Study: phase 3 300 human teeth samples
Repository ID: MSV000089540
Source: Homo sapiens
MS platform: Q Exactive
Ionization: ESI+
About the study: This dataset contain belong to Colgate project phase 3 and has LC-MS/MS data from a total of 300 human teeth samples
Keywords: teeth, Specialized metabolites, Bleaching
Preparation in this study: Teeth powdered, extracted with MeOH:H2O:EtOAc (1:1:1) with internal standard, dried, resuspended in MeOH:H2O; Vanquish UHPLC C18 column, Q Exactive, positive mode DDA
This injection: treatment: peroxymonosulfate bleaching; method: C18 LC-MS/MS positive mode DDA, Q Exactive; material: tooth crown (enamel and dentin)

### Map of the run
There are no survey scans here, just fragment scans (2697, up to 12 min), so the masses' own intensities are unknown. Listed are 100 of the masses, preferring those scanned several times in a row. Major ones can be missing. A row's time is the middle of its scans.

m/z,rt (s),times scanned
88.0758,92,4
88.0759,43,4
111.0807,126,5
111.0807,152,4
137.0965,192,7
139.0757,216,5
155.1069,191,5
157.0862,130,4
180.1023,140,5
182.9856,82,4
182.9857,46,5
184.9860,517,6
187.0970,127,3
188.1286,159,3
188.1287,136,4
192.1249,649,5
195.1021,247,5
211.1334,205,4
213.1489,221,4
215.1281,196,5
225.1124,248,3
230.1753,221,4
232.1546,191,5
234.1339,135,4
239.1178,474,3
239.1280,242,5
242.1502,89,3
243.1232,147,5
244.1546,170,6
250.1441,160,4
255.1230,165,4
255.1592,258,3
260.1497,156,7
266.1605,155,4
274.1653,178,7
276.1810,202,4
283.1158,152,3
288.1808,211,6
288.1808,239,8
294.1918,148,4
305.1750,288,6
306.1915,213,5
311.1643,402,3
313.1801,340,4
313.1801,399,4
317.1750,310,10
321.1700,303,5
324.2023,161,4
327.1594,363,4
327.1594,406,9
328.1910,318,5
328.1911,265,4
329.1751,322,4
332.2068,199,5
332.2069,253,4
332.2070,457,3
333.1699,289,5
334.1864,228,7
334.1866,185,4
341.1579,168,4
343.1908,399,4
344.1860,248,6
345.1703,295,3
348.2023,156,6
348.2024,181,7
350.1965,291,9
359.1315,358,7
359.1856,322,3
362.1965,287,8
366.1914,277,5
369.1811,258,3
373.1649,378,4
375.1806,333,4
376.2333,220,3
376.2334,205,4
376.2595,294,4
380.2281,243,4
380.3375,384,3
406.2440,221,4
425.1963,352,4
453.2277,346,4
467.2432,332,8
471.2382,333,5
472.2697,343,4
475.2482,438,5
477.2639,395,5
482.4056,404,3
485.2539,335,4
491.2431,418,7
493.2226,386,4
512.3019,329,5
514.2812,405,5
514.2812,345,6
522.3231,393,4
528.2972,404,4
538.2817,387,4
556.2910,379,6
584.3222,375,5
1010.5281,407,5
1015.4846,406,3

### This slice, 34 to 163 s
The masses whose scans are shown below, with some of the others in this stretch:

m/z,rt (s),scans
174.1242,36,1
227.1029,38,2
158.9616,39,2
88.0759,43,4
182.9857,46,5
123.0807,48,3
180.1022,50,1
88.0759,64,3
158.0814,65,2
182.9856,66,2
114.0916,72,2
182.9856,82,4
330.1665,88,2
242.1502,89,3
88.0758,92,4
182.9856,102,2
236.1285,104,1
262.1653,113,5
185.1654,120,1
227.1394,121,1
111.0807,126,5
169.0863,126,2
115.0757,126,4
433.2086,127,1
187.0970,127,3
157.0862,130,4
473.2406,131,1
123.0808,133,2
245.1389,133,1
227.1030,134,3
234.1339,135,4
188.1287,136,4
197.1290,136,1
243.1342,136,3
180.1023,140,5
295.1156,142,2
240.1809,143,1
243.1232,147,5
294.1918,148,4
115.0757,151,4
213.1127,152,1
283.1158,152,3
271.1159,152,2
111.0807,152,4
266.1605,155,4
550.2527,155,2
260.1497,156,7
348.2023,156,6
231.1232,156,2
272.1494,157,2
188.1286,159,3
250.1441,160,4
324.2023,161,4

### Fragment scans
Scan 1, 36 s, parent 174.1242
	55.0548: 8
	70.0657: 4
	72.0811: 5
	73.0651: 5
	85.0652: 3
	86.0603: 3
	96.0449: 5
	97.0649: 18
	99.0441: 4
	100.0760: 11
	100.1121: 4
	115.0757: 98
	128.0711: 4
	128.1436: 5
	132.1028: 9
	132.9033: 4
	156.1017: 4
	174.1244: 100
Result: Ion C7H16N3O2+, likely [M+H]+ of C7H15N3O2; structure open. (p = 0.94).
Peak assignments:
  55.0548 C4H7+ (loss of C3H9N3O2)
  70.0657 C4H8N+ (loss of C3H8N2O2)
  72.0811 C4H10N+ (loss of C3H6N2O2)
  73.0651 C4H9O+ (loss of C3H7N3O)
  96.0449 C5H6NO+
  97.0649 C6H9O+ (loss of CH7N3O)
  99.0441 C5H7O2+ (loss of C2H9N3)
  100.0760 C5H10NO+ (loss of C2H6N2O)
  100.1121 C6H14N+ (loss of CH2N2O2)
  115.0757 C6H11O2+ (loss of CH5N3)
  128.0711 C6H10NO2+ (loss of CH6N2)
  132.1028 C6H14NO2+ (loss of CH2N2)
  174.1244 precursor

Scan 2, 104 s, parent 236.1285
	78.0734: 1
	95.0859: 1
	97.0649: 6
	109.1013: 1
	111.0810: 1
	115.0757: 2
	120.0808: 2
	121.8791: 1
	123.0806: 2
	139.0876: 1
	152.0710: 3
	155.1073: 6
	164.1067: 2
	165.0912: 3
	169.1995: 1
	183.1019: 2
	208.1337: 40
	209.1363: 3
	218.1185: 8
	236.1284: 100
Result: Ion C13H18NO3+, likely [M+H]+ of C13H17NO3; structure open. (p = 0.83).
Peak assignments:
  97.0649 C6H9O+ (loss of C7H9NO2)
  120.0808 C8H10N+ (loss of C5H8O3)
  152.0710 C8H10NO2+ (loss of C5H8O)
  155.1073 C9H15O2+ (loss of C4H3NO)
  164.1067 C10H14NO+ (loss of C3H4O2)
  165.0912 C10H13O2+ (loss of C3H5NO)
  183.1019 C10H15O3+ (loss of C3H3N)
  208.1337 C12H18NO2+ (loss of CO)
  218.1185 C13H16NO2+ (loss of H2O)
  236.1284 precursor

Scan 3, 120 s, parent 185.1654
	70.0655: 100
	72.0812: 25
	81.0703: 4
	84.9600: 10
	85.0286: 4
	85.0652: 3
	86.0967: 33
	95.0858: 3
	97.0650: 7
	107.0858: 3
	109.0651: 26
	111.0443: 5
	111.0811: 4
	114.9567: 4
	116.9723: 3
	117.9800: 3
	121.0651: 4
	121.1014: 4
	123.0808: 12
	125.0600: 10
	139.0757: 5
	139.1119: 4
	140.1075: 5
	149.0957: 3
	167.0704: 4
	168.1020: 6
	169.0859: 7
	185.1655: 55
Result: The ion is C10H21N2O+. (p = 0.97). Class: Carboxylic acids and derivatives.
Peak assignments:
  70.0655 C4H8N+ (loss of C6H13NO)
  72.0812 C4H10N+ (loss of C6H11NO)
  86.0967 C5H12N+ (loss of C5H9NO)
  97.0650 C6H9O+ (loss of C4H12N2)
  111.0811 C7H11O+ (loss of C3H10N2)
  139.1119 C9H15O+ (loss of CH6N2)
  140.1075 C8H14NO+ (loss of C2H7N)
  185.1655 precursor

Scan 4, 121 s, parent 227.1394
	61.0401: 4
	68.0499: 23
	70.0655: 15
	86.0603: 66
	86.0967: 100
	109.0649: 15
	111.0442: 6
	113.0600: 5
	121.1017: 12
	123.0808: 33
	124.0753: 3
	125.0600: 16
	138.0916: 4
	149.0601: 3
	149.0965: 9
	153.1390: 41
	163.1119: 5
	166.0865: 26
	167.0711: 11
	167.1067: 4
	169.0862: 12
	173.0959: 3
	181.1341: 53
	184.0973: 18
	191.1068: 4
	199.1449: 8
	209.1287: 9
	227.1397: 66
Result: Ion C11H19N2O3+, likely [M+H]+ of C11H18N2O3; structure open. (p = 0.97). Class: Carboxylic acids and derivatives.
Possible structures for C11H18N2O3 [M+H]+ (probability):
  CC(C)CC1NC(=O)C2C(O)CCN2C1=O 0.18
  CC(C)CC1N=C(O)C2CCC(O)N2C1=O 0.08
  cyclo(2-Hydroxy-Pro-Leu), CC(C)CC1NC(=O)C2(O)CCCN2C1=O 0.07
  something else 0.67
Peak assignments:
  68.0499 C4H6N+ (loss of C7H13NO3)
  70.0655 C4H8N+ (loss of C7H11NO3)
  86.0603 C4H8NO+ (loss of C7H11NO2)
  86.0967 C5H12N+ (loss of C6H7NO3)
  109.0649 C7H9O+ (loss of C4H10N2O2)
  111.0442 C6H7O2+ (loss of C5H12N2O)
  113.0600 C6H9O2+ (loss of C5H10N2O)
  121.1017 C9H13+ (loss of C2H6N2O3)
  125.0600 C7H9O2+ (loss of C4H10N2O)
  138.0916 C8H12NO+ (loss of C3H7NO2)
  149.0965 C10H13O+ (loss of CH6N2O2)
  153.1390 C9H17N2+ (loss of C2H2O3)
  166.0865 C9H12NO2+ (loss of C2H7NO)
  167.0711 C9H11O3+ (loss of C2H8N2)
  169.0862 C9H13O3+ (loss of C2H6N2)
  181.1341 C10H17N2O+ (loss of CH2O2)
  184.0973 C9H14NO3+ (loss of C2H5N)
  199.1449 C10H19N2O2+ (loss of CO)
  209.1287 C11H17N2O2+ (loss of H2O)
  227.1397 precursor

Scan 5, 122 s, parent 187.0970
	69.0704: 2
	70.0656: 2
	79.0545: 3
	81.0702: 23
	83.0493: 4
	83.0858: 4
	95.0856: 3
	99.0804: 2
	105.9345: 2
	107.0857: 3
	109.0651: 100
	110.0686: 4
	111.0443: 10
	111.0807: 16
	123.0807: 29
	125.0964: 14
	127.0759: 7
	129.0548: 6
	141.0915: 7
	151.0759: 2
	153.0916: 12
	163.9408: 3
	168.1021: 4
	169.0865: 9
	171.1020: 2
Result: The ion is C9H15O4+. (p = 0.99).
Peak assignments:
  81.0702 C6H9+ (loss of C3H6O4)
  83.0858 C6H11+ (loss of C3H4O4)
  109.0651 C7H9O+ (loss of C2H6O3)
  111.0443 C6H7O2+ (loss of C3H8O2)
  111.0807 C7H11O+ (loss of C2H4O3)
  125.0964 C8H13O+ (loss of CH2O3)
  127.0759 C7H11O2+ (loss of C2H4O2)
  129.0548 C6H9O3+ (loss of C3H6O)
  141.0915 C8H13O2+ (loss of CH2O2)
  169.0865 C9H13O3+ (loss of H2O)

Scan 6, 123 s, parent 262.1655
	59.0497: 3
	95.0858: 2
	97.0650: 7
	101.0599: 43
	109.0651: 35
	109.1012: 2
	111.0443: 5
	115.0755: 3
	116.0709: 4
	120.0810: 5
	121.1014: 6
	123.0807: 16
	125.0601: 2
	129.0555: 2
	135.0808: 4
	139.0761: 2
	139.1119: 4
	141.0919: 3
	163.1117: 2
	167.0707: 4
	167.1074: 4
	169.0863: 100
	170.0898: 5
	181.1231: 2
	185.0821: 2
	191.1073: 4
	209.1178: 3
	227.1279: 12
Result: Ion C12H24NO5+, likely [M+NH4]+ of C12H20O5; structure open. (p = 0.96).
Peak assignments:
  97.0650 C6H9O+ (loss of C6H15NO4)
  101.0599 C5H9O2+ (loss of C7H15NO3)
  109.0651 C7H9O+
  111.0443 C6H7O2+
  121.1014 C9H13+
  139.1119 C9H15O+ (loss of C3H9NO4)
  167.0707 C9H11O3+
  169.0863 C9H13O3+
  227.1279 C12H19O4+ (loss of H2O + NH3)

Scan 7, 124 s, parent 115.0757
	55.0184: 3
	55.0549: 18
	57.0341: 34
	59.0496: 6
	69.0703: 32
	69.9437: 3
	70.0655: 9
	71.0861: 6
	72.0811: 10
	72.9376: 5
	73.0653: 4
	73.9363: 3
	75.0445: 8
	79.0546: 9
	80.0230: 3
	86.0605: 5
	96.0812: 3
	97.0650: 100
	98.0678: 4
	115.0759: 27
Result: The ion is C6H11O2+. (p = 1.00).
Peak assignments:
  55.0549 C4H7+ (loss of C2H4O2)
  57.0341 C3H5O+ (loss of C3H6O)
  59.0496 C3H7O+ (loss of C3H4O)
  69.0703 C5H9+ (loss of CH2O2)
  71.0861 C5H11+ (loss of CO2)
  73.0653 C4H9O+ (loss of C2H2O)
  75.0445 C3H7O2+ (loss of C3H4)
  79.0546 C6H7+ (loss of 2 H2O)
  97.0650 C6H9O+ (loss of H2O)
  115.0759 precursor

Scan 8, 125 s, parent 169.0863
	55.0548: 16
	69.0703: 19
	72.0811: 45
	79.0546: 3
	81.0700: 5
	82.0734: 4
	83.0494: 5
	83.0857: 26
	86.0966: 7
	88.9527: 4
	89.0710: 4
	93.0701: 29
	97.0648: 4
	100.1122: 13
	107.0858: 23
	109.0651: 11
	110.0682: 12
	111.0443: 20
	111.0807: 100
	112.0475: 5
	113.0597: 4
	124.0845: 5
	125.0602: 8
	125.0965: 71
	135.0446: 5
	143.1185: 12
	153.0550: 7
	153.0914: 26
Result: The ion is C9H13O3+. (p = 0.99).
Peak assignments:
  55.0548 C4H7+ (loss of C5H6O3)
  69.0703 C5H9+ (loss of C4H4O3)
  81.0700 C6H9+ (loss of C3H4O3)
  83.0494 C5H7O+ (loss of C4H6O2)
  83.0857 C6H11+ (loss of C3H2O3)
  93.0701 C7H9+ (loss of C2H4O3)
  97.0648 C6H9O+ (loss of C3H4O2)
  107.0858 C8H11+ (loss of CH2O3)
  109.0651 C7H9O+ (loss of C2H4O2)
  111.0443 C6H7O2+ (loss of C3H6O)
  111.0807 C7H11O+ (loss of C2H2O2)
  113.0597 C6H9O2+ (loss of C3H4O)
  125.0602 C7H9O2+ (loss of C2H4O)
  125.0965 C8H13O+ (loss of CO2)
  135.0446 C8H7O2+
  153.0550 C8H9O3+ (loss of CH4)

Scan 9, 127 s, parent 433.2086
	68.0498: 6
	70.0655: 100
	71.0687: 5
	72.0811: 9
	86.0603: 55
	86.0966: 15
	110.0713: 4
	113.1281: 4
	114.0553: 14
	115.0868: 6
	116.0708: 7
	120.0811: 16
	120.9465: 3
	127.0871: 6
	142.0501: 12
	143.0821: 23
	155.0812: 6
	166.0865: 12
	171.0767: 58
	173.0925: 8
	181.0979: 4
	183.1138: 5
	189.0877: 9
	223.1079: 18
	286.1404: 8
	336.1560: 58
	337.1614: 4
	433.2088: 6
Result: Ion C21H29N4O6+, likely [M+H]+ of C21H28N4O6; structure open. (p = 1.00).
Possible structures for C21H28N4O6 [M+H]+ (probability):
  O=C(CNC(=O)C1CC(O)CN1C(=O)C1CCCN1)NC(Cc1ccccc1)C(=O)O (in silico) 0.21
  something else 0.79
Peak assignments:
  68.0498 C4H6N+
  70.0655 C4H8N+
  72.0811 C4H10N+
  86.0603 C4H8NO+
  86.0966 C5H12N+
  110.0713 C5H8N3+
  114.0553 C5H8NO2+
  115.0868 C5H11N2O+
  116.0708 C5H10NO2+
  120.0811 C8H10N+
  127.0871 C6H11N2O+
  142.0501 C6H8NO3+
  143.0821 C6H11N2O2+
  155.0812 C7H11N2O2+
  166.0865 C9H12NO2+
  171.0767 C7H11N2O3+
  173.0925 C7H13N2O3+
  181.0979 C9H13N2O2+
  183.1138 C9H15N2O2+
  189.0877 C7H13N2O4+
  223.1079 C11H15N2O3+
  286.1404 C12H20N3O5+ (loss of C9H9NO)
  336.1560 C16H22N3O5+ (loss of C5H7NO)
  433.2088 precursor

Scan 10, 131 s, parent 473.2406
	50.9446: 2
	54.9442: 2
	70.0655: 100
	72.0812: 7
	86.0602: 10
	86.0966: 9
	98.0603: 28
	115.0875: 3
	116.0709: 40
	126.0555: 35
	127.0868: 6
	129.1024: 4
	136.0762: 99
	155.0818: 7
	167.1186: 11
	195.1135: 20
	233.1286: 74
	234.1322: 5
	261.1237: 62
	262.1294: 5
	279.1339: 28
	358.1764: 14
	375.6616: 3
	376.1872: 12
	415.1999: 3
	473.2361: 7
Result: Ion C24H33N4O6+, likely [M+H]+ of C24H32N4O6; structure open. (p = 0.96). Class: Polypeptides.
Possible structures for C24H32N4O6 [M+H]+ (probability):
  O=C(O)C1CCCN1C(=O)C(Cc1ccc(O)cc1)NC(=O)C1CCCN1C(=O)C1CCCN1 (in silico) 0.23
  something else 0.77
Peak assignments:
  70.0655 C4H8N+
  72.0812 C4H10N+
  86.0602 C4H8NO+
  86.0966 C5H12N+
  98.0603 C5H8NO+
  116.0709 C5H10NO2+
  126.0555 C6H8NO2+
  127.0868 C6H11N2O+
  129.1024 C6H13N2O+
  136.0762 C8H10NO+
  155.0818 C7H11N2O2+
  167.1186 C9H15N2O+
  195.1135 C10H15N2O2+
  233.1286 C13H17N2O2+
  261.1237 C14H17N2O3+
  279.1339 C14H19N2O4+ (loss of C10H14N2O2)
  358.1764 C19H24N3O4+ (loss of C5H9NO2)
  376.1872 C19H26N3O5+ (loss of C5H7NO)
  473.2361 precursor

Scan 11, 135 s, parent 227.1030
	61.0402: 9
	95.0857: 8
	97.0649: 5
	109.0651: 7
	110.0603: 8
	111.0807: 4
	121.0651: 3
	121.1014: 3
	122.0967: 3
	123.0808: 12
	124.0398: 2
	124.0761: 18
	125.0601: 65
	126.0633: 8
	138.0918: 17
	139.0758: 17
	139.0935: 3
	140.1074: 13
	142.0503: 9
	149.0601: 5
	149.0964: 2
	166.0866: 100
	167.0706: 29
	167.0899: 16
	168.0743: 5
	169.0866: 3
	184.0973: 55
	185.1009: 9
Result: Ion C10H15N2O4+, likely [M+H]+ of C10H14N2O4; structure open. (p = 0.94).
Peak assignments:
  95.0857 C7H11+ (loss of C3H4N2O4)
  97.0649 C6H9O+ (loss of C4H6N2O3)
  109.0651 C7H9O+ (loss of C3H6N2O3)
  110.0603 C6H8NO+ (loss of C4H7NO3)
  111.0807 C7H11O+ (loss of C3H4N2O3)
  124.0761 C7H10NO+ (loss of C3H5NO3)
  125.0601 C7H9O2+ (loss of C3H6N2O2)
  138.0918 C8H12NO+ (loss of C2H3NO3)
  139.0758 C8H11O2+ (loss of C2H4N2O2)
  140.1074 C8H14NO+ (loss of C2HNO3)
  142.0503 C6H8NO3+ (loss of C4H7NO)
  149.0601 C9H9O2+ (loss of CH6N2O2)
  166.0866 C9H12NO2+ (loss of CH3NO2)
  167.0706 C9H11O3+ (loss of CH4N2O)
  184.0973 C9H14NO3+ (loss of HNCO)

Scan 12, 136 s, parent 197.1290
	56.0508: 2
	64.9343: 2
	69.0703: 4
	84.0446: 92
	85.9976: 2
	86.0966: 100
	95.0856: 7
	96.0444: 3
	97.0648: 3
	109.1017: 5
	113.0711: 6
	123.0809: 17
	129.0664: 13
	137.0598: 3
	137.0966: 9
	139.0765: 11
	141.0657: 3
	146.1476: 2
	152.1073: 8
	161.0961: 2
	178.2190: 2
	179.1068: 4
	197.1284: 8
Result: The ion is C10H17N2O2+. (p = 0.93). Class: Carboxylic acids and derivatives.
Possible structures (probability):
  N-(2-hydroxy-3-methylbutyl)-5-oxopyrrolidine-2-carboxamide, CC(C)C(O)CNC(=O)C1CCC(=O)N1 as [M+H-H2O]+ 0.06
  Fasoracetam, O=C1CCC(C(=O)N2CCCCC2)N1 as [M+H]+ 0.06
  N-(3-hydroxypentyl)-5-oxopyrrolidine-2-carboxamide, CCC(O)CCNC(=O)C1CCC(=O)N1 as [M+H-H2O]+ 0.03
  something else 0.85
Peak assignments:
  84.0446 C4H6NO+ (loss of C6H11NO)
  86.0966 C5H12N+ (loss of C5H5NO2)
  95.0856 C7H11+ (loss of C3H6N2O2)
  109.1017 C8H13+ (loss of C2H4N2O2)
  113.0711 C5H9N2O+ (loss of C5H8O)
  129.0664 C5H9N2O2+ (loss of C5H8)
  137.0966 C9H13O+ (loss of CH4N2O)
  139.0765 C8H11O2+ (loss of C2H6N2)
  152.1073 C9H14NO+ (loss of CH3NO)
  197.1284 precursor

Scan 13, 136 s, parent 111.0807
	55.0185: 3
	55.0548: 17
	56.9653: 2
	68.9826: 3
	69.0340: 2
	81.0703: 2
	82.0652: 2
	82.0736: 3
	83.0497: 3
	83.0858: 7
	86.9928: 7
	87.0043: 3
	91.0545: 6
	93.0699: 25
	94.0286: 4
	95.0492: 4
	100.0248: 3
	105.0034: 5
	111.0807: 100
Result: The ion is C7H11O+. (p = 1.00).
Peak assignments:
  55.0185 C3H3O+ (loss of C4H8)
  55.0548 C4H7+ (loss of C3H4O)
  69.0340 C4H5O+ (loss of C3H6)
  81.0703 C6H9+ (loss of CH2O)
  83.0497 C5H7O+ (loss of C2H4)
  83.0858 C6H11+ (loss of CO)
  93.0699 C7H9+ (loss of H2O)
  95.0492 C6H7O+ (loss of CH4)
  111.0807 precursor

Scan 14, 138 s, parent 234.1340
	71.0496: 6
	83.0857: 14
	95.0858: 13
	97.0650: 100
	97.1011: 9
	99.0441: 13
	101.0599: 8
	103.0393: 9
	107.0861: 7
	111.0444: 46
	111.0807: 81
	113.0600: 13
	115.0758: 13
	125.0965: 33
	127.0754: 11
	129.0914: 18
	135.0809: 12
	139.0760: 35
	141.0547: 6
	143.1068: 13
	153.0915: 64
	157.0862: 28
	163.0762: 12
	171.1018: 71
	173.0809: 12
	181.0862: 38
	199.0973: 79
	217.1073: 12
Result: The ion is C10H20NO5+. (p = 1.00).
Peak assignments:
  71.0496 C4H7O+ (loss of C6H13NO4)
  83.0857 C6H11+ (loss of C4H9NO5)
  95.0858 C7H11+ (loss of C3H9NO5)
  97.0650 C6H9O+ (loss of C4H11NO4)
  97.1011 C7H13+ (loss of C3H7NO5)
  99.0441 C5H7O2+ (loss of C5H13NO3)
  101.0599 C5H9O2+ (loss of C5H11NO3)
  103.0393 C4H7O3+ (loss of C6H13NO2)
  107.0861 C8H11+
  111.0444 C6H7O2+
  111.0807 C7H11O+ (loss of C3H9NO4)
  113.0600 C6H9O2+ (loss of C4H11NO3)
  115.0758 C6H11O2+ (loss of C4H9NO3)
  125.0965 C8H13O+ (loss of C2H7NO4)
  127.0754 C7H11O2+ (loss of C3H9NO3)
  129.0914 C7H13O2+ (loss of C3H7NO3)
  135.0809 C9H11O+
  139.0760 C8H11O2+
  141.0547 C7H9O3+
  143.1068 C8H15O2+ (loss of C2H5NO3)
  153.0915 C9H13O2+
  157.0862 C8H13O3+ (loss of C2H7NO2)
  163.0762 C10H11O2+
  171.1018 C9H15O3+ (loss of CH5NO2)
  173.0809 C8H13O4+ (loss of C2H7NO)
  181.0862 C10H13O3+ (loss of 2 H2O + NH3)
  199.0973 C10H15O4+ (loss of H2O + NH3)
  217.1073 C10H17O5+ (loss of NH3)

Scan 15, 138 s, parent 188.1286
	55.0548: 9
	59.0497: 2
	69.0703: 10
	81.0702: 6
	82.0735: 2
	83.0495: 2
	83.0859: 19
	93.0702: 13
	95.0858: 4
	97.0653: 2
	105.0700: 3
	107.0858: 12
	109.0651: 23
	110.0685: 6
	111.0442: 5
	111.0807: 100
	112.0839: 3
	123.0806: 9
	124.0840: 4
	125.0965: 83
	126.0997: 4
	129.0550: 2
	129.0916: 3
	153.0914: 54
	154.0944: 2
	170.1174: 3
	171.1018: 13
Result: The ion is C9H18NO3+. (p = 1.00). Class: Lactones.
Peak assignments:
  55.0548 C4H7+ (loss of C5H11NO3)
  69.0703 C5H9+ (loss of C4H9NO3)
  81.0702 C6H9+ (loss of C3H9NO3)
  83.0859 C6H11+ (loss of C3H7NO3)
  93.0702 C7H9+
  107.0858 C8H11+
  109.0651 C7H9O+
  111.0442 C6H7O2+
  111.0807 C7H11O+ (loss of C2H7NO2)
  125.0965 C8H13O+ (loss of CH5NO2)
  153.0914 C9H13O2+ (loss of H2O + NH3)
  171.1018 C9H15O3+ (loss of NH3)

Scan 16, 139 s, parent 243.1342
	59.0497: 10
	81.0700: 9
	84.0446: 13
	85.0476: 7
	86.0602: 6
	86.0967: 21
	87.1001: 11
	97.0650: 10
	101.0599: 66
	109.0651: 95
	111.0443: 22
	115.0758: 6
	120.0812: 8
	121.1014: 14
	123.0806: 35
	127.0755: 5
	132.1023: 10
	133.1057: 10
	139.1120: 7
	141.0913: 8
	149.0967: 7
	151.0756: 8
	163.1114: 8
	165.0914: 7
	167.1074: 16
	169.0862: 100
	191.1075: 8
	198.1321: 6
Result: Ion C11H19N2O4+, likely [M+H]+ of C11H18N2O4; structure open. (p = 0.94).
Peak assignments:
  59.0497 C3H7O+ (loss of C8H12N2O3)
  81.0700 C6H9+ (loss of C5H10N2O4)
  84.0446 C4H6NO+ (loss of C7H13NO3)
  86.0602 C4H8NO+ (loss of C7H11NO3)
  86.0967 C5H12N+ (loss of C6H7NO4)
  97.0650 C6H9O+ (loss of C5H10N2O3)
  101.0599 C5H9O2+ (loss of C6H10N2O2)
  109.0651 C7H9O+ (loss of C4H10N2O3)
  111.0443 C6H7O2+ (loss of C5H12N2O2)
  115.0758 C6H11O2+ (loss of C5H8N2O2)
  120.0812 C8H10N+ (loss of C3H9NO4)
  121.1014 C9H13+ (loss of C2H6N2O4)
  127.0755 C7H11O2+ (loss of C4H8N2O2)
  132.1023 C6H14NO2+ (loss of C5H5NO2)
  139.1120 C9H15O+ (loss of C2H4N2O3)
  141.0913 C8H13O2+ (loss of C3H6N2O2)
  149.0967 C10H13O+ (loss of CH6N2O3)
  151.0756 C9H11O2+ (loss of C2H8N2O2)
  165.0914 C10H13O2+ (loss of CH6N2O2)
  167.1074 C10H15O2+ (loss of CH4N2O2)
  169.0862 C9H13O3+ (loss of C2H6N2O)

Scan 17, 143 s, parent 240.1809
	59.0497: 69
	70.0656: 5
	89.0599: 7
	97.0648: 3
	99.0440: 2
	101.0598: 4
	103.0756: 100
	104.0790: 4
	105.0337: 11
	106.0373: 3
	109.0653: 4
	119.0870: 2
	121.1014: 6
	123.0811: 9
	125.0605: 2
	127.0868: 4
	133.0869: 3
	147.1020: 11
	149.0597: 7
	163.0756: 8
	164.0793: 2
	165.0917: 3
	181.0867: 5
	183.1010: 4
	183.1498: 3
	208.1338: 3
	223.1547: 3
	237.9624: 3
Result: [M+NH4]+ of C10H22O5: Tetraglyme, COCCOCCOCCOCCOC. (p = 0.93). Class: Organooxygen compounds.
Possible structures for C10H22O5 [M+NH4]+ (probability):
  Tetraglyme, COCCOCCOCCOCCOC 0.93
  something else 0.07
Peak assignments:
  59.0497 C3H7O+
  89.0599 C4H9O2+ from *COCCOC
  101.0598 C5H9O2+
  103.0756 C5H11O2+ from *CCOCCOC
  109.0653 C7H9O+
  121.1014 C9H13+
  147.1020 C7H15O3+ from *CCOCCOCCOC

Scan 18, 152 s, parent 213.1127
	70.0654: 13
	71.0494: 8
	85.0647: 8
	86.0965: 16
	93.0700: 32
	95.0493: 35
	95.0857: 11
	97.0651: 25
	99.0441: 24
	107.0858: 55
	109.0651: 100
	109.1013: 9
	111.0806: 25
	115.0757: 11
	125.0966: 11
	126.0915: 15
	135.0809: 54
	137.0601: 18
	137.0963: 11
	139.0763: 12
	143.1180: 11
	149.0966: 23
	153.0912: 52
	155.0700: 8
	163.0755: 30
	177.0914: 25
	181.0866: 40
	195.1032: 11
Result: The ion is best explained as C11H17O4+.
Peak assignments:
  71.0494 C4H7O+ (loss of C7H10O3)
  85.0647 C5H9O+ (loss of C6H8O3)
  93.0700 C7H9+ (loss of C4H8O4)
  95.0493 C6H7O+ (loss of C5H10O3)
  95.0857 C7H11+ (loss of C4H6O4)
  97.0651 C6H9O+ (loss of C5H8O3)
  99.0441 C5H7O2+ (loss of C6H10O2)
  107.0858 C8H11+ (loss of C3H6O4)
  109.0651 C7H9O+ (loss of C4H8O3)
  109.1013 C8H13+ (loss of C3H4O4)
  111.0806 C7H11O+ (loss of C4H6O3)
  115.0757 C6H11O2+ (loss of C5H6O2)
  125.0966 C8H13O+ (loss of C3H4O3)
  135.0809 C9H11O+ (loss of C2H6O3)
  137.0601 C8H9O2+ (loss of C3H8O2)
  137.0963 C9H13O+ (loss of C2H4O3)
  139.0763 C8H11O2+ (loss of C3H6O2)
  149.0966 C10H13O+ (loss of CH2O2 + H2O)
  153.0912 C9H13O2+ (loss of C2H4O2)
  155.0700 C8H11O3+ (loss of C3H6O)
  163.0755 C10H11O2+
  177.0914 C11H13O2+ (loss of 2 H2O)
  181.0866 C10H13O3+ (loss of CH4O)

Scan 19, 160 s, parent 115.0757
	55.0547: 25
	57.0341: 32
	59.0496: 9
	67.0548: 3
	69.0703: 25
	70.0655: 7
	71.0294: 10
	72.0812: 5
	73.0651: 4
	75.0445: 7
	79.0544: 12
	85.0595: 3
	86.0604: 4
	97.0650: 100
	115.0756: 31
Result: The ion is C6H11O2+. (p = 1.00).
Peak assignments:
  55.0547 C4H7+ (loss of C2H4O2)
  57.0341 C3H5O+ (loss of C3H6O)
  59.0496 C3H7O+ (loss of C3H4O)
  69.0703 C5H9+ (loss of CH2O2)
  73.0651 C4H9O+ (loss of C2H2O)
  75.0445 C3H7O2+ (loss of C3H4)
  79.0544 C6H7+ (loss of 2 H2O)
  97.0650 C6H9O+ (loss of H2O)
  115.0756 precursor

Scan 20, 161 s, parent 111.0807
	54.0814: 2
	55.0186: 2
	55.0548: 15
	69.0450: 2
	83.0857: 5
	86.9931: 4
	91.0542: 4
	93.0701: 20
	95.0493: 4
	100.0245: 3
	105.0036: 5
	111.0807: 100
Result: The ion is C7H11O+. (p = 1.00).
Peak assignments:
  55.0186 C3H3O+ (loss of C4H8)
  55.0548 C4H7+ (loss of C3H4O)
  83.0857 C6H11+ (loss of CO)
  93.0701 C7H9+ (loss of H2O)
  95.0493 C6H7O+ (loss of CH4)
  111.0807 precursor

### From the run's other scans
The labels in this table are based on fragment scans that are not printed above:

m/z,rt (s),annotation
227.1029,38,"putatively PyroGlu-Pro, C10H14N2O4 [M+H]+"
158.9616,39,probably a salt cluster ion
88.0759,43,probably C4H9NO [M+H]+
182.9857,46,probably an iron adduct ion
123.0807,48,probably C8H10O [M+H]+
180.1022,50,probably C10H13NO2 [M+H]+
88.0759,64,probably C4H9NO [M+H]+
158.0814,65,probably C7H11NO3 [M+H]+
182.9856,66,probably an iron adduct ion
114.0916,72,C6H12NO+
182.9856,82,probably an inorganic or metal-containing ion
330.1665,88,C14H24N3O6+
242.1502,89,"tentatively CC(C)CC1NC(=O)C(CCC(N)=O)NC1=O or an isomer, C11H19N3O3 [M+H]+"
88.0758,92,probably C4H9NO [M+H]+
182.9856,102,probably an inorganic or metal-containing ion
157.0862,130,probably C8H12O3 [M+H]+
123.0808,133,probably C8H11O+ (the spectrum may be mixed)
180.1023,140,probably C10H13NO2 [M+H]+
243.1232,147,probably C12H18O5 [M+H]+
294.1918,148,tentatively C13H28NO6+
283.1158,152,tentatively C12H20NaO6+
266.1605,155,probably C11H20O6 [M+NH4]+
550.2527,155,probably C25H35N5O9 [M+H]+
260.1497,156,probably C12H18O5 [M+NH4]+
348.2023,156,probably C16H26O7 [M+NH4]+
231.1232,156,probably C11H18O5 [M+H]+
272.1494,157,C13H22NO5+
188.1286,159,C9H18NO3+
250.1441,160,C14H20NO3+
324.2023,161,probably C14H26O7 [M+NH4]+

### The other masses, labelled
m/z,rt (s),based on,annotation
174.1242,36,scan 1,probably C7H15N3O2 [M+H]+
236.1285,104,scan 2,probably C13H17NO3 [M+H]+
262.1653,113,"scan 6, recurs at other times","probably C12H20O5 [M+NH4]+ (perhaps background, or a peak's tail)"
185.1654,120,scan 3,C10H21N2O+
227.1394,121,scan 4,probably C11H18N2O3 [M+H]+
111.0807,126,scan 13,C7H11O+
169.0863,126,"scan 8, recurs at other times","C9H13O3+ (perhaps background, or a peak's tail)"
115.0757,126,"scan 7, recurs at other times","C6H11O2+ (perhaps background, or a peak's tail)"
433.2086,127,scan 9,probably C21H28N4O6 [M+H]+
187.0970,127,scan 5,C9H15O4+
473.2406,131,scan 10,probably C24H32N4O6 [M+H]+
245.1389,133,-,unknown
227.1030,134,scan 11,probably C10H14N2O4 [M+H]+
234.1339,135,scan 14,C10H20NO5+
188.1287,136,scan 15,C9H18NO3+
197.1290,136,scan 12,C10H17N2O2+
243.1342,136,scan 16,probably C11H18N2O4 [M+H]+
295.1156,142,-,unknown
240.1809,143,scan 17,"Tetraglyme, C10H22O5 [M+NH4]+, usually a lab contaminant"
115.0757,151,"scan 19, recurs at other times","C6H11O2+ (perhaps background, or a peak's tail)"
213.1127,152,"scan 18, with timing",probably [M+H-H2O]+ of the molecule that gives 231.1232 (C11H18O5)
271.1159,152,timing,probably [M+Na]+ of the molecule that gives 266.1605 (C11H20O6)
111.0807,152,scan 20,C7H11O+

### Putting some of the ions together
- At 155 s, 2 masses probably come from one molecule, C11H20O6: 266.1605 [M+NH4]+ and 271.1159 [M+Na]+.
- At 156 s, 2 masses probably come from one molecule, C11H18O5: 231.1232 [M+H]+ and 213.1127 [M+H-H2O]+.